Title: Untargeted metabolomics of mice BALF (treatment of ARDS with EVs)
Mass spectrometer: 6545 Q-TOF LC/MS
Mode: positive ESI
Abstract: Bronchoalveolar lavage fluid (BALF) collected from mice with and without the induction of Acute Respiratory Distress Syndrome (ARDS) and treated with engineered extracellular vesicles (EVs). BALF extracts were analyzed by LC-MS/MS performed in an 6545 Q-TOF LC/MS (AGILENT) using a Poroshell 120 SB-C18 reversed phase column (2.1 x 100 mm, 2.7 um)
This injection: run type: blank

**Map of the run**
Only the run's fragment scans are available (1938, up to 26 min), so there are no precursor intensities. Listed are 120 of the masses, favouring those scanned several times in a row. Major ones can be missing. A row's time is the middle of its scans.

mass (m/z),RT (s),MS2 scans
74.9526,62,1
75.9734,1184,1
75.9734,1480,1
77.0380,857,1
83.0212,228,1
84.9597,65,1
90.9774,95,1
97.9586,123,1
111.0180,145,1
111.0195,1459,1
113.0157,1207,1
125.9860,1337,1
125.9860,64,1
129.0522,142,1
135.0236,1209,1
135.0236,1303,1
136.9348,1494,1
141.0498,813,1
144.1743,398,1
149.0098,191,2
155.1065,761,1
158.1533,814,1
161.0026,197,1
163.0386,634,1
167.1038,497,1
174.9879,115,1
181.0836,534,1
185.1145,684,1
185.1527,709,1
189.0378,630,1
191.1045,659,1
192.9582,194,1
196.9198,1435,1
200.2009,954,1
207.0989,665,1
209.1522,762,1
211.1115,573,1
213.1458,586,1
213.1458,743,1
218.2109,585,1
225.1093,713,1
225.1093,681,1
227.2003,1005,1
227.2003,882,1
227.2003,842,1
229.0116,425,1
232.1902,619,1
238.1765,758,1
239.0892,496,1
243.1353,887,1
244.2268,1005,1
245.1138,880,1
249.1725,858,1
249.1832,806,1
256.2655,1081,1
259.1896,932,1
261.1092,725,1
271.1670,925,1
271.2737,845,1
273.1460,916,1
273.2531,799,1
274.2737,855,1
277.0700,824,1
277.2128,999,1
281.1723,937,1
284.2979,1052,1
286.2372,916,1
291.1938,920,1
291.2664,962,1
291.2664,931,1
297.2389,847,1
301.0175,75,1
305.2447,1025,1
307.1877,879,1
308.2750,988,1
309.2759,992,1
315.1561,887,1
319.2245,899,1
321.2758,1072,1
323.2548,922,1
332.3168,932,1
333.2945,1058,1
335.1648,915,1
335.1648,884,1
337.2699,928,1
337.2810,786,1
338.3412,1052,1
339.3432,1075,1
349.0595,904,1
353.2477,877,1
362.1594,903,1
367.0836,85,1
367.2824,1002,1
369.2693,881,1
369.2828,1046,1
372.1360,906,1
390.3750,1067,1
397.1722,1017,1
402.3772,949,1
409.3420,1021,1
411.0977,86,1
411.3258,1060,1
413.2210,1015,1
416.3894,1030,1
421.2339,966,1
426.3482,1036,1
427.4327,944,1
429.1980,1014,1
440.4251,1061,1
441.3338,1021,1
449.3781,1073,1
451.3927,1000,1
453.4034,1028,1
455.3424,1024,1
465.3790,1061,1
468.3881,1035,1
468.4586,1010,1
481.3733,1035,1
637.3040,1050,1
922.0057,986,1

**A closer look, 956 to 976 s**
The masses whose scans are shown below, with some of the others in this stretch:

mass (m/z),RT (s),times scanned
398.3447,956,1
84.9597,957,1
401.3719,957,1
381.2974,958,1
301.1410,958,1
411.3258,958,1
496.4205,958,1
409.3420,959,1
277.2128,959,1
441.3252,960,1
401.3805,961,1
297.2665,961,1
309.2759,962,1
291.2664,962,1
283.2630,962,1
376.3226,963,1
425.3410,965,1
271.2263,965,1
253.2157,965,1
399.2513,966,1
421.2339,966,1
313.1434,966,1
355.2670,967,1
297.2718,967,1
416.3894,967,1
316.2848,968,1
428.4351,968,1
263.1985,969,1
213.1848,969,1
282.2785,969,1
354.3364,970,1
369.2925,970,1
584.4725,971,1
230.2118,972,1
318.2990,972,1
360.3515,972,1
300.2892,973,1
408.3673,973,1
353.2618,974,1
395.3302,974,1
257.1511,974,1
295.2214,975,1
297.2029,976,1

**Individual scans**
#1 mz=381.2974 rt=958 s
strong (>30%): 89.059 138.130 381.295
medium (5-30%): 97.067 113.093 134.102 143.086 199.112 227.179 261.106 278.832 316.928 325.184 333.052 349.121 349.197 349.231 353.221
No formula scored well. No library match.

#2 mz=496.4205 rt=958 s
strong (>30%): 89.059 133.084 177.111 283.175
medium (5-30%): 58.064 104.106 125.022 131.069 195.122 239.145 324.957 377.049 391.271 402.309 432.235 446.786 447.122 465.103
No formula scored well. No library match.

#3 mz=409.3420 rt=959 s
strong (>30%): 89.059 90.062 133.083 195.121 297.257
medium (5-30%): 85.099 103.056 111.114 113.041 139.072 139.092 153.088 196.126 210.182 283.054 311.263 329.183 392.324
No formula scored well. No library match.

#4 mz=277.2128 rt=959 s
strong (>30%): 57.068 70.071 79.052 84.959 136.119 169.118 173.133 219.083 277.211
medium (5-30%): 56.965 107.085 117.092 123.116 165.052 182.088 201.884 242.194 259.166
No formula scored well. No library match.

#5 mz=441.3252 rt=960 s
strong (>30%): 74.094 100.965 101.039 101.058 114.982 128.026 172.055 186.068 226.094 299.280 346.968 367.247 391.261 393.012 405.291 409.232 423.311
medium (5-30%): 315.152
Neutral losses: H2O to 423.311. No formula scored well. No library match.

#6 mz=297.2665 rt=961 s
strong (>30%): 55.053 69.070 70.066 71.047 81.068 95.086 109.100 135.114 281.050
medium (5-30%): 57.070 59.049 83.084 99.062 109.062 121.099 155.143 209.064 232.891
No formula scored well. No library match.

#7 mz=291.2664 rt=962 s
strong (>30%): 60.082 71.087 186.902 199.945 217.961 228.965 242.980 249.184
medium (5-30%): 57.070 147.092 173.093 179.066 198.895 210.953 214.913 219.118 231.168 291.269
Tentative composition C18H36NaO+. This ion alone may not settle the call. Much of the strong signal is not assigned to this ion.

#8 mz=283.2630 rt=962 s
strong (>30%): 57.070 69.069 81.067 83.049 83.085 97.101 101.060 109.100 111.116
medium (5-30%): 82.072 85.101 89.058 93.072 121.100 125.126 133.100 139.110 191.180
The ion is C18H35O2+.
Fragment ions:
  57.070 = C4H9+
  69.069 = C5H9+
  83.049 = C5H7O+
  83.085 = C6H11+
  85.101 = C6H13+ (loss of C12H22O2)
  97.101 = C7H13+ (loss of C11H22O2)
  101.060 = C5H9O2+ (loss of C13H26)
  109.100 = C8H13+ (loss of C10H22O2)
  111.116 = C8H15+ (loss of C10H20O2)

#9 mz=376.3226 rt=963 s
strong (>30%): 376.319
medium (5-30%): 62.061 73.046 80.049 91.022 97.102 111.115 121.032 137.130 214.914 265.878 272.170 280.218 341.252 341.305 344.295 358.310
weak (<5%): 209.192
Fragments are those of a N-acylethanolamine. Mass fits NAE 22:4, C24H41NO2, as [M+H]+. Double-bond position and branching are not determined.
Fragment ions:
  62.061 = C2H8NO+
  80.049 = C5H6N+
  97.102 = C7H13+
  344.295 = C23H38NO+ (loss of CH4O)
  358.310 = C24H40NO+ (loss of H2O)
  376.319 = precursor

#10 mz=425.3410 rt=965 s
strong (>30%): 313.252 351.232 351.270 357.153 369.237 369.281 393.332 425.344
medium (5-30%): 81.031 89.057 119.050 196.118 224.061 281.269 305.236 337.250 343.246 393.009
No formula scored well. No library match.

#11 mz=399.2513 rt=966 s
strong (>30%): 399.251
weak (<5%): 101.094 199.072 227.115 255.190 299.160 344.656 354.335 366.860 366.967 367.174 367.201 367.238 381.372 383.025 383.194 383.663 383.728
The ion is C18H40O7P+.

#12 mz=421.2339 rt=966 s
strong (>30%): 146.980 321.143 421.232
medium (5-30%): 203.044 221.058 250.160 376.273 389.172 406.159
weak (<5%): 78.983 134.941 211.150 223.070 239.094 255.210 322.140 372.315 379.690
[M+Na]+ of C18H39O7P; best candidate, uncertain: Tri(butoxyethyl)phosphate, CCCCOCCOP(=O)(OCCOCCCC)OCCOCCCC. Likely class: Organic phosphoric acids and derivatives.
Structure candidates for C18H39O7P [M+Na]+, most likely first:
  0.74 Tri(butoxyethyl)phosphate, CCCCOCCOP(=O)(OCCOCCCC)OCCOCCCC
  0.03 2-[2-(2-dodecoxyethoxy)ethoxy]ethyl dihydrogen phosphate, CCCCCCCCCCCCOCCOCCOCCOP(=O)(O)O
  0.23 none of these
Fragment ions:
  203.044 = C6H13NaO4P+
  211.150 = C16H19+
  223.070 = C6H17NaO5P+ (loss of C12H22O2)
  321.143 = C12H27NaO6P+ (loss of C6H12O)
  421.232 = precursor

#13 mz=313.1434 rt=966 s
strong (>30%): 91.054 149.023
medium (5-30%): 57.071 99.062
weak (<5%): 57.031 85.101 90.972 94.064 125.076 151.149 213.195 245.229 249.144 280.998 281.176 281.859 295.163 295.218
Formula candidates: C19H21O4+, score 0.60. Top candidate: [M+H]+ of C19H20O4. Assuming C19H21O4+: fragment formulas: 149.023 C8H5O3+, 91.054 C7H7+, 57.071 C4H9+. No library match.

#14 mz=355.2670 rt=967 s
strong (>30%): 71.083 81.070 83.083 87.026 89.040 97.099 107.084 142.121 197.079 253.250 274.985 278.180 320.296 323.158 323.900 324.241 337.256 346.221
Tentative composition C24H35O2+. The call may need more than this one scan. Much of the strong signal is not assigned to this ion.

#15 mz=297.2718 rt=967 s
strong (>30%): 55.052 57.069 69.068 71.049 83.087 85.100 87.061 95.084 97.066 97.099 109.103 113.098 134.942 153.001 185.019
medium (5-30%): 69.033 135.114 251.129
No formula scored well. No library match.

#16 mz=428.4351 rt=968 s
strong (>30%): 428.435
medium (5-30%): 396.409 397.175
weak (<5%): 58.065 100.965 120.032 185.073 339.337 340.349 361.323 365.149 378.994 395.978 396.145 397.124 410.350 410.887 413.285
Neutral losses: CH4O to 396.409. No formula scored well. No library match.

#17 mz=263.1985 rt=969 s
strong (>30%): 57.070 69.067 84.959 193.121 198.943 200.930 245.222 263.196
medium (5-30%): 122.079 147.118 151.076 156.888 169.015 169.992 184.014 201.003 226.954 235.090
No formula scored well. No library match.

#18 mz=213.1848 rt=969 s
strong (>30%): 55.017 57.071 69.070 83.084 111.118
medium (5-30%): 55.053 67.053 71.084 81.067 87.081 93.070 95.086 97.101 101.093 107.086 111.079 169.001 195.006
The ion is C13H25O2+.
Structure candidates for C13H24O2 [M+H]+, most likely first:
  0.11 delta-Tridecalactone, CCCCCCCCC1CCCC(=O)O1
  0.06 10-Undecen-1-yl acetate, C=CCCCCCCCCCOC(C)=O
  0.04 citronellyl propionate, CCC(=O)OCCC(C)CCC=C(C)C
  0.79 none of these
Fragment ions:
  55.017 = C3H3O+ (loss of C10H22O)
  57.071 = C4H9+ (loss of C9H16O2)
  69.070 = C5H9+ (loss of C8H16O2)
  87.081 = C5H11O+ (loss of C8H14O)
  93.070 = C7H9+
  95.086 = C7H11+ (loss of C6H14O2)
  97.101 = C7H13+ (loss of C6H12O2)
  107.086 = C8H11+
  111.118 = C8H15+ (loss of C5H10O2)

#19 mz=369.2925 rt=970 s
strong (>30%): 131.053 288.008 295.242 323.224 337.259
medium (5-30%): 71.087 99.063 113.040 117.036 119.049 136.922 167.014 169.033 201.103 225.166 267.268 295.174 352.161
No formula scored well. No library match.

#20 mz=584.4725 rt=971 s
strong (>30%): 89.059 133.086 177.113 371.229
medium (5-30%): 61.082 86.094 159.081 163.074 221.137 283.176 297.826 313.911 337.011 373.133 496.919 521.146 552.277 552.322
Tentative composition C30H66NO9+.
Structure candidates for C30H62O9 [M+NH4]+, most likely first:
  0.48 CCCCCCCCCCCCCCOCCOCCOCCOCCOCCOCCOCCOCCO
  0.52 none of these
Fragment ions:
  89.059 = C4H9O2+
  133.086 = C6H13O3+
  159.081 = C11H11O+
  177.113 = C8H17O4+
  283.176 = C12H27O7+
  371.229 = C16H35O9+

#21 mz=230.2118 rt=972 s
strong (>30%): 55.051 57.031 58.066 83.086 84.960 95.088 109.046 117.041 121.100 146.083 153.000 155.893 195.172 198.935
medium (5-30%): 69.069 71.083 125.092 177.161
Tentative composition C13H28NO2+. Much of the strong signal is not assigned to this ion.

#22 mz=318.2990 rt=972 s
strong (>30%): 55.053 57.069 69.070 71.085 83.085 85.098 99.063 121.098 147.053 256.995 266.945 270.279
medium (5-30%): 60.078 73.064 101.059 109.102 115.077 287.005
Formula candidates: C18H40NO3+, score 0.24. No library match.

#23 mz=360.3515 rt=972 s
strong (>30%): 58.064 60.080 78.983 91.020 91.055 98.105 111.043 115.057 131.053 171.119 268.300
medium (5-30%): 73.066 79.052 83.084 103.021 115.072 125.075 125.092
No formula scored well. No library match.

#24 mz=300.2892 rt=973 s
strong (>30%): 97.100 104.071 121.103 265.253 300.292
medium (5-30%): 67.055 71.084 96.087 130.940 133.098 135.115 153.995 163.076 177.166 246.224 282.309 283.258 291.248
Tentative composition C18H38NO2+. Much of the strong signal is not assigned to this ion.

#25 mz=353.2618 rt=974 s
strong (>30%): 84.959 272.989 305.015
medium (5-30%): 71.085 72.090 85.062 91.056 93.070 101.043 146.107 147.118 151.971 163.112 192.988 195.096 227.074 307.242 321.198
No formula scored well. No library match.

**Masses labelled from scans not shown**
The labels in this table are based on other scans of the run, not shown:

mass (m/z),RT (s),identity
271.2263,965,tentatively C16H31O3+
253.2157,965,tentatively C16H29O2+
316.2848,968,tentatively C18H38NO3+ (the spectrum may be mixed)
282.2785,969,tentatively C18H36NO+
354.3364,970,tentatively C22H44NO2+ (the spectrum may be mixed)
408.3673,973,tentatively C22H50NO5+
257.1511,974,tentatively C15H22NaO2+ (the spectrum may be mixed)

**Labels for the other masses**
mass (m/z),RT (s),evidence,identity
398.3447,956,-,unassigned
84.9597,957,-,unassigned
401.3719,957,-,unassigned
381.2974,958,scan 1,unassigned
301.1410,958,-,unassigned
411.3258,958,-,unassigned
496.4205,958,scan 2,unassigned
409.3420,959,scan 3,unassigned
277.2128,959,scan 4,unassigned
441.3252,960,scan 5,unassigned
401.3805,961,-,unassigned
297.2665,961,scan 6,unassigned
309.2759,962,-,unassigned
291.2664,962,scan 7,tentatively C18H36NaO+ (the spectrum may be mixed)
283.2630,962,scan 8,C18H35O2+
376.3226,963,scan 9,"NAE 22:4, C24H41NO2 [M+H]+"
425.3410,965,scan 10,unassigned
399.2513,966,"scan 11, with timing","probably [M+H]+ of the molecule that gives 421.2339 (tentatively Tri(butoxyethyl)phosphate), usually a lab contaminant"
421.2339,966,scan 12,"tentatively Tri(butoxyethyl)phosphate, C18H39O7P [M+Na]+, usually a lab contaminant"
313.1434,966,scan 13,unassigned
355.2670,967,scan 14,tentatively C24H35O2+ (the spectrum may be mixed)
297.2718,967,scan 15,unassigned
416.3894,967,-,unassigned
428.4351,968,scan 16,unassigned
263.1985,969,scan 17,unassigned
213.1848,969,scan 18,C13H25O2+
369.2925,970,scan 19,unassigned
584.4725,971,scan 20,tentatively C30H66NO9+
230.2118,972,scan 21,tentatively C13H28NO2+ (the spectrum may be mixed)
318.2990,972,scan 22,unassigned
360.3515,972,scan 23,unassigned
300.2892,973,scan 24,tentatively C18H38NO2+ (the spectrum may be mixed)
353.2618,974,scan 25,unassigned
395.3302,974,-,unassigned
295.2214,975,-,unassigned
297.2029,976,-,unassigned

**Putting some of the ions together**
- At 966 s, 2 masses probably come from one molecule, tentatively Tri(butoxyethyl)phosphate (C18H39O7P), usually a lab contaminant: 421.2339 [M+Na]+ and 399.2513 [M+H]+.